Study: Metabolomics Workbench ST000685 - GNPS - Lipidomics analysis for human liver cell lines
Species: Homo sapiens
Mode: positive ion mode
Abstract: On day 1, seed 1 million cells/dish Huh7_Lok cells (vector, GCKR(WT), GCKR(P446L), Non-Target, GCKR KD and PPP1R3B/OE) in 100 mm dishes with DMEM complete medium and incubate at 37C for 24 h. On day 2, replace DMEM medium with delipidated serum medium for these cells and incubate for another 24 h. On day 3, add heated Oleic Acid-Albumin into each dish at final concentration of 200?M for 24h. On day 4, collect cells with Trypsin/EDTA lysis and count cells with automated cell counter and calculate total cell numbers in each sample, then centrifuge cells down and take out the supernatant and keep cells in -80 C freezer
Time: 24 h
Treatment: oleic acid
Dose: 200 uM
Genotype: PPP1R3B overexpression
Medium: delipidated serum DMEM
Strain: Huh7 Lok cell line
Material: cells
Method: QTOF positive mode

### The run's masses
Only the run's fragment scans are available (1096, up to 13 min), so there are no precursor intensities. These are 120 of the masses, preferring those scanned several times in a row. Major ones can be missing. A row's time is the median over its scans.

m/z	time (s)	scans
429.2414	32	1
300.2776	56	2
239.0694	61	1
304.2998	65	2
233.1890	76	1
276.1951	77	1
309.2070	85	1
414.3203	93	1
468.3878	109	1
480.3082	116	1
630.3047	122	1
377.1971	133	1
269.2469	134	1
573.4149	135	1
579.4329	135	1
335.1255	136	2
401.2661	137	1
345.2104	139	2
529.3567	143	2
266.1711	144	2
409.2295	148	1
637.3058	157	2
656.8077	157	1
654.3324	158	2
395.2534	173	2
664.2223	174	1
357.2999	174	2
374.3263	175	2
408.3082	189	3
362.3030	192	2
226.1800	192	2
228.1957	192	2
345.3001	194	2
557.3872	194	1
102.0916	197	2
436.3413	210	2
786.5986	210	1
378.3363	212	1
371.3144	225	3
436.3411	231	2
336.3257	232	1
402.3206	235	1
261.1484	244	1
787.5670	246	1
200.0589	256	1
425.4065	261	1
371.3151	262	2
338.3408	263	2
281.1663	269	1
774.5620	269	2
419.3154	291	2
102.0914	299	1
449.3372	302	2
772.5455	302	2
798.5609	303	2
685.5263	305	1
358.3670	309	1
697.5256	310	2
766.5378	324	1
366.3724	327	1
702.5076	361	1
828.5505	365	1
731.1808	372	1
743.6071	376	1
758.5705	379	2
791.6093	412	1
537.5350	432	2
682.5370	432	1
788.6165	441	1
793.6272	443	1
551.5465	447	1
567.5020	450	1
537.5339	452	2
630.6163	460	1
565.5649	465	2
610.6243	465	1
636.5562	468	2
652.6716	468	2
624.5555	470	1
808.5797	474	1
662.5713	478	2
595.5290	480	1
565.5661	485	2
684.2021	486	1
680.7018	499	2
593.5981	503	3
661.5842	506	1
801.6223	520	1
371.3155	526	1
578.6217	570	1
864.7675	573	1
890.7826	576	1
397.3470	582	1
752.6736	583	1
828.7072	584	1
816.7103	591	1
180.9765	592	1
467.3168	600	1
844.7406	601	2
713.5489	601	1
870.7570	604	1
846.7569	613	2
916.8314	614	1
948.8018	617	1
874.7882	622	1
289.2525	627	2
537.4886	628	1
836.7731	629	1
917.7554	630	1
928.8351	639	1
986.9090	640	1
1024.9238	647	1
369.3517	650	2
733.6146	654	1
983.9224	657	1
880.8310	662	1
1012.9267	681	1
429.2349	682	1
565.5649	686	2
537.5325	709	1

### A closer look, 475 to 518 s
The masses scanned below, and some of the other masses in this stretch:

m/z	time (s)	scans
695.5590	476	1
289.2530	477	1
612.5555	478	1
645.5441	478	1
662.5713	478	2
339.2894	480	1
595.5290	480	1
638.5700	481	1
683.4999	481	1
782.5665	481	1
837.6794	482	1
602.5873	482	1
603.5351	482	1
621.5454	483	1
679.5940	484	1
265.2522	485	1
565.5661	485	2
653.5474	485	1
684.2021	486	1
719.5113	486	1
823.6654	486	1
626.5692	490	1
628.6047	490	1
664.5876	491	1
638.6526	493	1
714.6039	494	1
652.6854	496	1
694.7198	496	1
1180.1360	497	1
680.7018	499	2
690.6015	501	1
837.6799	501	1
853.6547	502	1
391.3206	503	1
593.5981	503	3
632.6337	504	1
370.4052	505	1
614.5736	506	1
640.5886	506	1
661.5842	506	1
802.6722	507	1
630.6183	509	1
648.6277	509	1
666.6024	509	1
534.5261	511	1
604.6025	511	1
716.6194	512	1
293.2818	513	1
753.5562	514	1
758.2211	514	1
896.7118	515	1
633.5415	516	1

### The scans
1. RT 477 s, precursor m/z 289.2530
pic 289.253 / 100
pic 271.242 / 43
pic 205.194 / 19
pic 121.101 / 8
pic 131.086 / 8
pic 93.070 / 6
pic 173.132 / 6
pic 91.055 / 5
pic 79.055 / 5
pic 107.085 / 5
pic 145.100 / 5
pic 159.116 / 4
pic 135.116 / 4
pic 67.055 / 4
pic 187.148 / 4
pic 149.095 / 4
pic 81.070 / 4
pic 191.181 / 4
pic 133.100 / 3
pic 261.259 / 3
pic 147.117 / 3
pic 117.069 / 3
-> Ion formula C20H33O+; adduct and structure open. Confidence 1.00. Likely class: Fatty Acyls.
Fragment ions: 67.055 C5H7+; 81.070 C6H9+; 91.055 C7H7+; 93.070 C7H9+; 107.085 C8H11+; 117.069 C9H9+; 121.101 C9H13+; 131.086 C10H11+; 133.100 C10H13+; 135.116 C10H15+; 145.100 C11H13+; 147.117 C11H15+; 149.095 C10H13O+; 159.116 C12H15+; 173.132 C13H17+; 187.148 C14H19+; 205.194 C15H25+; 261.259 C19H33+; 271.242 C20H31+; 289.253 precursor

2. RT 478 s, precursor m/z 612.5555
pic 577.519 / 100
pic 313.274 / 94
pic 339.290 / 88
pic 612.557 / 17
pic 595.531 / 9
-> The fragments point to diacylglycerol: DG 16:0_18:1, C37H70O5, [M+NH4]+.
Fragment ions: 313.274 C19H37O3+; 339.290 C21H39O3+; 577.519 C37H69O4+; 595.531 C37H71O5+; 612.557 precursor

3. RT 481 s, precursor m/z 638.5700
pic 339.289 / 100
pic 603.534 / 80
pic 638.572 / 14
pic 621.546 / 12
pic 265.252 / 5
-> The fragments point to diacylglycerol: DG 18:1_18:1, C39H72O5, [M+NH4]+. Double-bond positions are not determined.
Fragment ions: 265.252 C18H33O+; 339.289 C21H39O3+; 603.534 C39H71O4+; 621.546 C39H73O5+; 638.572 precursor

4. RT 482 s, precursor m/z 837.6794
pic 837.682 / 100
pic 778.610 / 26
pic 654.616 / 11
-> Lipid SM 42:1;O2 (C47H95N2O6P, [M+Na]+); chains and positions are not fixed. Confidence 0.94.
Fragment ions: 778.610 C44H86NNaO6P+; 837.682 precursor

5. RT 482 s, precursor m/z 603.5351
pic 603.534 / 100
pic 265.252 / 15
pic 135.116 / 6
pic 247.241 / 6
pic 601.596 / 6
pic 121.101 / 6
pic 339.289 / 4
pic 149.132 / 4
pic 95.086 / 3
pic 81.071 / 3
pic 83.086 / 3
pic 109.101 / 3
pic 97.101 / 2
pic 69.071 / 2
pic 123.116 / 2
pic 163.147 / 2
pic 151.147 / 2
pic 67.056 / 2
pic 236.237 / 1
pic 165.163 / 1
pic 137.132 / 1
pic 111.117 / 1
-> C39H71O4+; most likely C39H72O5 as [M+H-H2O]+. No structure assigned. Confidence 0.92. Likely class: Glycerolipids.
Fragment ions: 81.071 C6H9+; 83.086 C6H11+; 95.086 C7H11+; 97.101 C7H13+; 109.101 C8H13+; 111.117 C8H15+; 121.101 C9H13+; 123.116 C9H15+; 135.116 C10H15+; 137.132 C10H17+; 149.132 C11H17+; 151.147 C11H19+; 163.147 C12H19+; 165.163 C12H21+; 247.241 C18H31+; 265.252 C18H33O+; 339.289 C21H39O3+; 603.534 precursor

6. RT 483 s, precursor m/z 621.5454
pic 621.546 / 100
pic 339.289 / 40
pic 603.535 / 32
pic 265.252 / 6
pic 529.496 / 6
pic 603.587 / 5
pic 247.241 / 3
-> Comes out with scan 3, and the two masses fit one molecule, C39H72O5, as [M+NH4]+ there and [M+H]+ here. So this ion is probably C39H73O5+.
Fragment ions: 247.241 C18H31+; 265.252 C18H33O+; 339.289 C21H39O3+; 529.496 C36H65O2+; 603.535 C39H71O4+; 621.546 precursor

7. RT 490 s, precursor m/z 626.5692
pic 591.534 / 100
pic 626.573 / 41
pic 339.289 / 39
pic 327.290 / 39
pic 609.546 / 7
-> Lipid: DG 17:0_18:1 (C38H72O5, [M+NH4]+). Double-bond positions are not determined.
Fragment ions: 327.290 C20H39O3+; 339.289 C21H39O3+; 591.534 C38H71O4+; 609.546 C38H73O5+; 626.573 precursor

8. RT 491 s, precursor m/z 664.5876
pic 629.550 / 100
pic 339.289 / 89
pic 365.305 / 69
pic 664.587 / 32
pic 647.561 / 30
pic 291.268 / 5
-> [M+NH4]+ of DG 18:1_20:2, C41H74O5 (rule-based lipid annotation).
Fragment ions: 291.268 C20H35O+; 339.289 C21H39O3+; 365.305 C23H41O3+; 629.550 C41H73O4+; 647.561 C41H75O5+; 664.587 precursor

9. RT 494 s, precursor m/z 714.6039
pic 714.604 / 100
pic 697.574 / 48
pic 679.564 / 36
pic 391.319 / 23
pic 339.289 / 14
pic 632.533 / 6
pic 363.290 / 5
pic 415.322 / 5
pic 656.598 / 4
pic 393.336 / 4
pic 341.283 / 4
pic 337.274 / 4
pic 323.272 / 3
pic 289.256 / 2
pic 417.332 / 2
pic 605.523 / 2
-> DG 42:6, C45H76O5, [M+NH4]+; diacylglycerol by its class-specific fragments.
Fragment ions: 323.272 C24H35+; 337.274 C21H37O3+; 339.289 C21H39O3+; 341.283 C24H37O+; 363.290 C23H39O3+; 391.319 C25H43O3+; 393.336 C25H45O3+; 415.322 C27H43O3+; 417.332 C27H45O3+; 632.533 C40H72O5+•; 656.598 C43H78NO3+; 679.564 C45H75O4+; 697.574 C45H77O5+; 714.604 precursor

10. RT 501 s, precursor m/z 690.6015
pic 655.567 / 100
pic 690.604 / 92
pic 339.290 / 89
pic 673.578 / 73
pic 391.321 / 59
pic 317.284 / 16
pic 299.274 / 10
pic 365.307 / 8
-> Fragments are those of a diacylglycerol. Mass fits DG 18:1_22:3, C43H76O5, as [M+NH4]+. Chain lengths come from the fragments; sn-positions and double-bond positions are open.
Fragment ions: 299.274 C22H35+; 317.284 C22H37O+; 339.290 C21H39O3+; 391.321 C25H43O3+; 655.567 C43H75O4+; 673.578 C43H77O5+; 690.604 precursor

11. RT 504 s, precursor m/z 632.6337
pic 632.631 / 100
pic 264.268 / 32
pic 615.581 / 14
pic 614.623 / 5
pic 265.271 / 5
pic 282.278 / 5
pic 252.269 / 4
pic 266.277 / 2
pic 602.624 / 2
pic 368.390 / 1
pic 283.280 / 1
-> Fragments are those of a ceramide. Mass fits Cer 18:1;O2/24:0, C42H83NO3, as [M+H-H2O]+.
Fragment ions: 252.269 C17H34N+; 264.268 C18H34N+; 282.278 C18H36NO+; 368.390 C24H50NO+; 602.624 C41H80NO+; 614.623 C42H80NO+; 632.631 precursor

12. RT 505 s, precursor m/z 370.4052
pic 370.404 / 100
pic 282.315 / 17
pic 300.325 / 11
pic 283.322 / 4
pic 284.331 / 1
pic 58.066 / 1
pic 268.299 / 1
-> Ion formula C24H52NO+; adduct and structure open. Confidence 0.99. Likely class: Organonitrogen compounds.
Fragment ions: 58.066 C3H8N+; 268.299 C18H38N+; 282.315 C19H40N+; 284.331 C19H42N+; 300.325 C19H42NO+; 370.404 precursor

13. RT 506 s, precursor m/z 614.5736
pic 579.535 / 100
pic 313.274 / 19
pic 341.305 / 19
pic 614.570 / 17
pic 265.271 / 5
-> Ion formula probably C37H76NO5+.
Fragment ions: 313.274 C19H37O3+; 341.305 C21H41O3+; 579.535 C37H71O4+; 614.570 precursor

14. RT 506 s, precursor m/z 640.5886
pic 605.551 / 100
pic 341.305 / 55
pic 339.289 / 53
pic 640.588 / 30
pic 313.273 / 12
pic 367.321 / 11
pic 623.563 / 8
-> [M+NH4]+ of DG 18:0_18:1, C39H74O5 (rule-based lipid annotation). Double-bond positions are not determined.
Fragment ions: 313.273 C19H37O3+; 339.289 C21H39O3+; 341.305 C21H41O3+; 367.321 C23H43O3+; 605.551 C39H73O4+; 623.563 C39H75O5+; 640.588 precursor

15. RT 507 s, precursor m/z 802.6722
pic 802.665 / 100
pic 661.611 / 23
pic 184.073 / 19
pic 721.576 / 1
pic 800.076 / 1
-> ether phosphatidylcholine; PC O-38:1; C46H92NO7P; [M+H]+.
Fragment ions: 184.073 C5H15NO4P+; 661.611 C43H81O4+; 802.665 precursor

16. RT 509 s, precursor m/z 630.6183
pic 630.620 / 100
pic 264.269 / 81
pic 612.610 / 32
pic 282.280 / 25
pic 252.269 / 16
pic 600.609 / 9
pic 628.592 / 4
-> Ion formula C42H80NO2+; adduct and structure open. Confidence 1.00. Likely class: Sphingolipids.
Fragment ions: 252.269 C17H34N+; 264.269 C18H34N+; 282.280 C18H36NO+; 600.609 C41H78NO+; 612.610 C42H78NO+; 630.620 precursor

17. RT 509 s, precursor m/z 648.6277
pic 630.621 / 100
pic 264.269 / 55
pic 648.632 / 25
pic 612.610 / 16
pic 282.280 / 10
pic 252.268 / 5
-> Level 3: Cer 18:1;O2/24:1 | C42H81NO3 | [M+H]+. Double-bond positions are not determined.
Fragment ions: 252.268 C17H34N+; 264.269 C18H34N+; 282.280 C18H36NO+; 612.610 C42H78NO+; 630.621 C42H80NO2+; 648.632 precursor

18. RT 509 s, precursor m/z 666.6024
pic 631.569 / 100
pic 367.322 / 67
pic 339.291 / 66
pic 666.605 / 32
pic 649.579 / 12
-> Ion formula C41H80NO5+; adduct and structure open. Confidence 1.00. Likely class: Glycerolipids.
Fragment ions: 367.322 C23H43O3+; 631.569 C41H75O4+; 649.579 C41H77O5+; 666.605 precursor

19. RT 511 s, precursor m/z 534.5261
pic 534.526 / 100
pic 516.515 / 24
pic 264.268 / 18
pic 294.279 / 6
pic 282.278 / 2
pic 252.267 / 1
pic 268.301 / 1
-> [M+H-H2O]+ of Cer 18:1;O2/17:0, C35H69NO3 (rule-based lipid annotation). Double-bond positions are not determined.
Fragment ions: 252.267 C17H34N+; 264.268 C18H34N+; 268.301 C18H38N+; 282.278 C18H36NO+; 294.279 C19H36NO+; 516.515 C35H66NO+; 534.526 precursor

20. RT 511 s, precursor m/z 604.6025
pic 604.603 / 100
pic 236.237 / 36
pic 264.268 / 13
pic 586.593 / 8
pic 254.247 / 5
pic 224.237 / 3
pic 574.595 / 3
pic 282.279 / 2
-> ceramide; Cer 40:1;O2; C40H79NO3; [M+H-H2O]+. Sum composition; the individual chains are not resolved.
Fragment ions: 224.237 C15H30N+; 236.237 C16H30N+; 254.247 C16H32NO+; 264.268 C18H34N+; 282.279 C18H36NO+; 574.595 C39H76NO+; 586.593 C40H76NO+; 604.603 precursor

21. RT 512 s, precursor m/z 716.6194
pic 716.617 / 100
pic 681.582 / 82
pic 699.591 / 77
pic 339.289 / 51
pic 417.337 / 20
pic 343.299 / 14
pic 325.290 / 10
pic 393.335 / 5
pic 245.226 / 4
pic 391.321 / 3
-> Fragments are those of a diacylglycerol. Mass fits DG 18:1_24:4, C45H78O5, as [M+NH4]+. Chain lengths come from the fragments; sn-positions and double-bond positions are open.
Fragment ions: 245.226 C18H29+; 325.290 C24H37+; 339.289 C21H39O3+; 343.299 C24H39O+; 391.321 C25H43O3+; 393.335 C25H45O3+; 417.337 C27H45O3+; 681.582 C45H77O4+; 699.591 C45H79O5+; 716.617 precursor

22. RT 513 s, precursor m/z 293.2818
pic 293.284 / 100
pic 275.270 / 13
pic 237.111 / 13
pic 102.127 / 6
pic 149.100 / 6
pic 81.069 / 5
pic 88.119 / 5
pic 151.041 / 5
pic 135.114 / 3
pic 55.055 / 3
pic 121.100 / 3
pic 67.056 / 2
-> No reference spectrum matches. Formula: undetermined. Losses from the precursor: H2O to 275.270. By mass alone: 81.069 C6H9+, 55.055 C4H7+.

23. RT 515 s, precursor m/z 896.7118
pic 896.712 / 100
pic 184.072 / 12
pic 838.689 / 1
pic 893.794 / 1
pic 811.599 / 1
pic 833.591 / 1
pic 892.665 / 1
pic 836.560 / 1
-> [M+H]+ of PC 44:3, C52H98NO8P (rule-based lipid annotation). Only the total of carbons and double bonds is known.
Fragment ions: 184.072 C5H15NO4P+; 896.712 precursor

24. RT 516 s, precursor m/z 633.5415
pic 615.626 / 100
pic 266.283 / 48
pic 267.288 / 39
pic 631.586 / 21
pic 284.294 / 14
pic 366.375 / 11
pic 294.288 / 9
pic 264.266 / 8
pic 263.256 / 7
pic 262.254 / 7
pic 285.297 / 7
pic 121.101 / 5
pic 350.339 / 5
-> Ion formula probably C38H74NaO5+. Another ion of the same compound would help confirm this.

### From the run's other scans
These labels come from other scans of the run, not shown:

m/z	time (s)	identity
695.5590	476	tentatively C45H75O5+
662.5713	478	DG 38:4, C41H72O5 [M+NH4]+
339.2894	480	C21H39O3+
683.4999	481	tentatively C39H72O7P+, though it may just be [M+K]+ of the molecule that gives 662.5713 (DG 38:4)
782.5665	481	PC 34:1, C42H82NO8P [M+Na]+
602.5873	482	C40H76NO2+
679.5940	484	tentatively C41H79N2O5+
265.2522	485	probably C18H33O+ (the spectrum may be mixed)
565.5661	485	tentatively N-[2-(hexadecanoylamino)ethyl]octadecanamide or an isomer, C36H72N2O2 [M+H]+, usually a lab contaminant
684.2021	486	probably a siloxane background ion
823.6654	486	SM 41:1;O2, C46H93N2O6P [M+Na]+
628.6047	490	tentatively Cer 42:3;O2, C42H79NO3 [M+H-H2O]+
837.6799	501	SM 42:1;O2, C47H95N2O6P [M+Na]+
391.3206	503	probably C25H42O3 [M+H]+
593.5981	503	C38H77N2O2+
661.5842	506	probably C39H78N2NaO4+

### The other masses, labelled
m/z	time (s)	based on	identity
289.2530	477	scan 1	C20H33O+
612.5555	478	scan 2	DG 16:0_18:1, C37H70O5 [M+NH4]+
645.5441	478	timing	probably [M+H]+ of the molecule that gives 662.5713 (DG 38:4)
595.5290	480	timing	probably [M+H]+ of the molecule that gives 612.5555 (DG 16:0_18:1)
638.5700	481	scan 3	DG 18:1_18:1, C39H72O5 [M+NH4]+
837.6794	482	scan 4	SM 42:1;O2, C47H95N2O6P [M+Na]+
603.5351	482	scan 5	probably C39H72O5 [M+H-H2O]+
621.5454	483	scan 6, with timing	probably [M+H]+ of the molecule that gives 638.5700 (DG 18:1_18:1)
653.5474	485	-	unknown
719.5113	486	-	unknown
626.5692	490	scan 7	DG 17:0_18:1, C38H72O5 [M+NH4]+
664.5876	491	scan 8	DG 18:1_20:2, C41H74O5 [M+NH4]+
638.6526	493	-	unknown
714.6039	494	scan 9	DG 42:6, C45H76O5 [M+NH4]+
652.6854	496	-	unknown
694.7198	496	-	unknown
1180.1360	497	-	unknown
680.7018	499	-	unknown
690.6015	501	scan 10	DG 18:1_22:3, C43H76O5 [M+NH4]+
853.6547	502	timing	probably [M+K]+ of the molecule that gives 837.6799 (SM 42:1;O2)
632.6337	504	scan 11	Cer 18:1;O2/24:0, C42H83NO3 [M+H-H2O]+
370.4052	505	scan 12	C24H52NO+
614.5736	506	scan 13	tentatively C37H76NO5+
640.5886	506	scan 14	DG 18:0_18:1, C39H74O5 [M+NH4]+
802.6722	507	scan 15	PC O-38:1, C46H92NO7P [M+H]+
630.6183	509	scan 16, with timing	probably [M+H-H2O]+ of the molecule that gives 648.6277 (Cer 18:1;O2/24:1)
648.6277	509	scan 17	Cer 18:1;O2/24:1, C42H81NO3 [M+H]+
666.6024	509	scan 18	C41H80NO5+
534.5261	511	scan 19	Cer 18:1;O2/17:0, C35H69NO3 [M+H-H2O]+
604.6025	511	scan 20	Cer 40:1;O2, C40H79NO3 [M+H-H2O]+
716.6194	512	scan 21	DG 18:1_24:4, C45H78O5 [M+NH4]+
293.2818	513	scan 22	unknown
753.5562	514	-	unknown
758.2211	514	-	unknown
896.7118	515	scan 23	PC 44:3, C52H98NO8P [M+H]+
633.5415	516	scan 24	tentatively C38H74NaO5+

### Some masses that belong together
- At 478 s, 2 masses probably come from one molecule, DG 16:0_18:1 (C37H70O5): 612.5555 [M+NH4]+ and 595.5290 [M+H]+.
- At 478 s, 2 masses probably come from one molecule, DG 38:4 (C41H72O5): 662.5713 [M+NH4]+ and 645.5441 [M+H]+.
- At 481 s, 2 masses probably come from one molecule, DG 18:1_18:1 (C39H72O5): 638.5700 [M+NH4]+ and 621.5454 [M+H]+.
- At 501 s, 2 masses probably come from one molecule, SM 42:1;O2 (C47H95N2O6P): 837.6799 [M+Na]+ and 853.6547 [M+K]+.
- At 509 s, 2 masses probably come from one molecule, Cer 18:1;O2/24:1 (C42H81NO3): 648.6277 [M+H]+ and 630.6183 [M+H-H2O]+.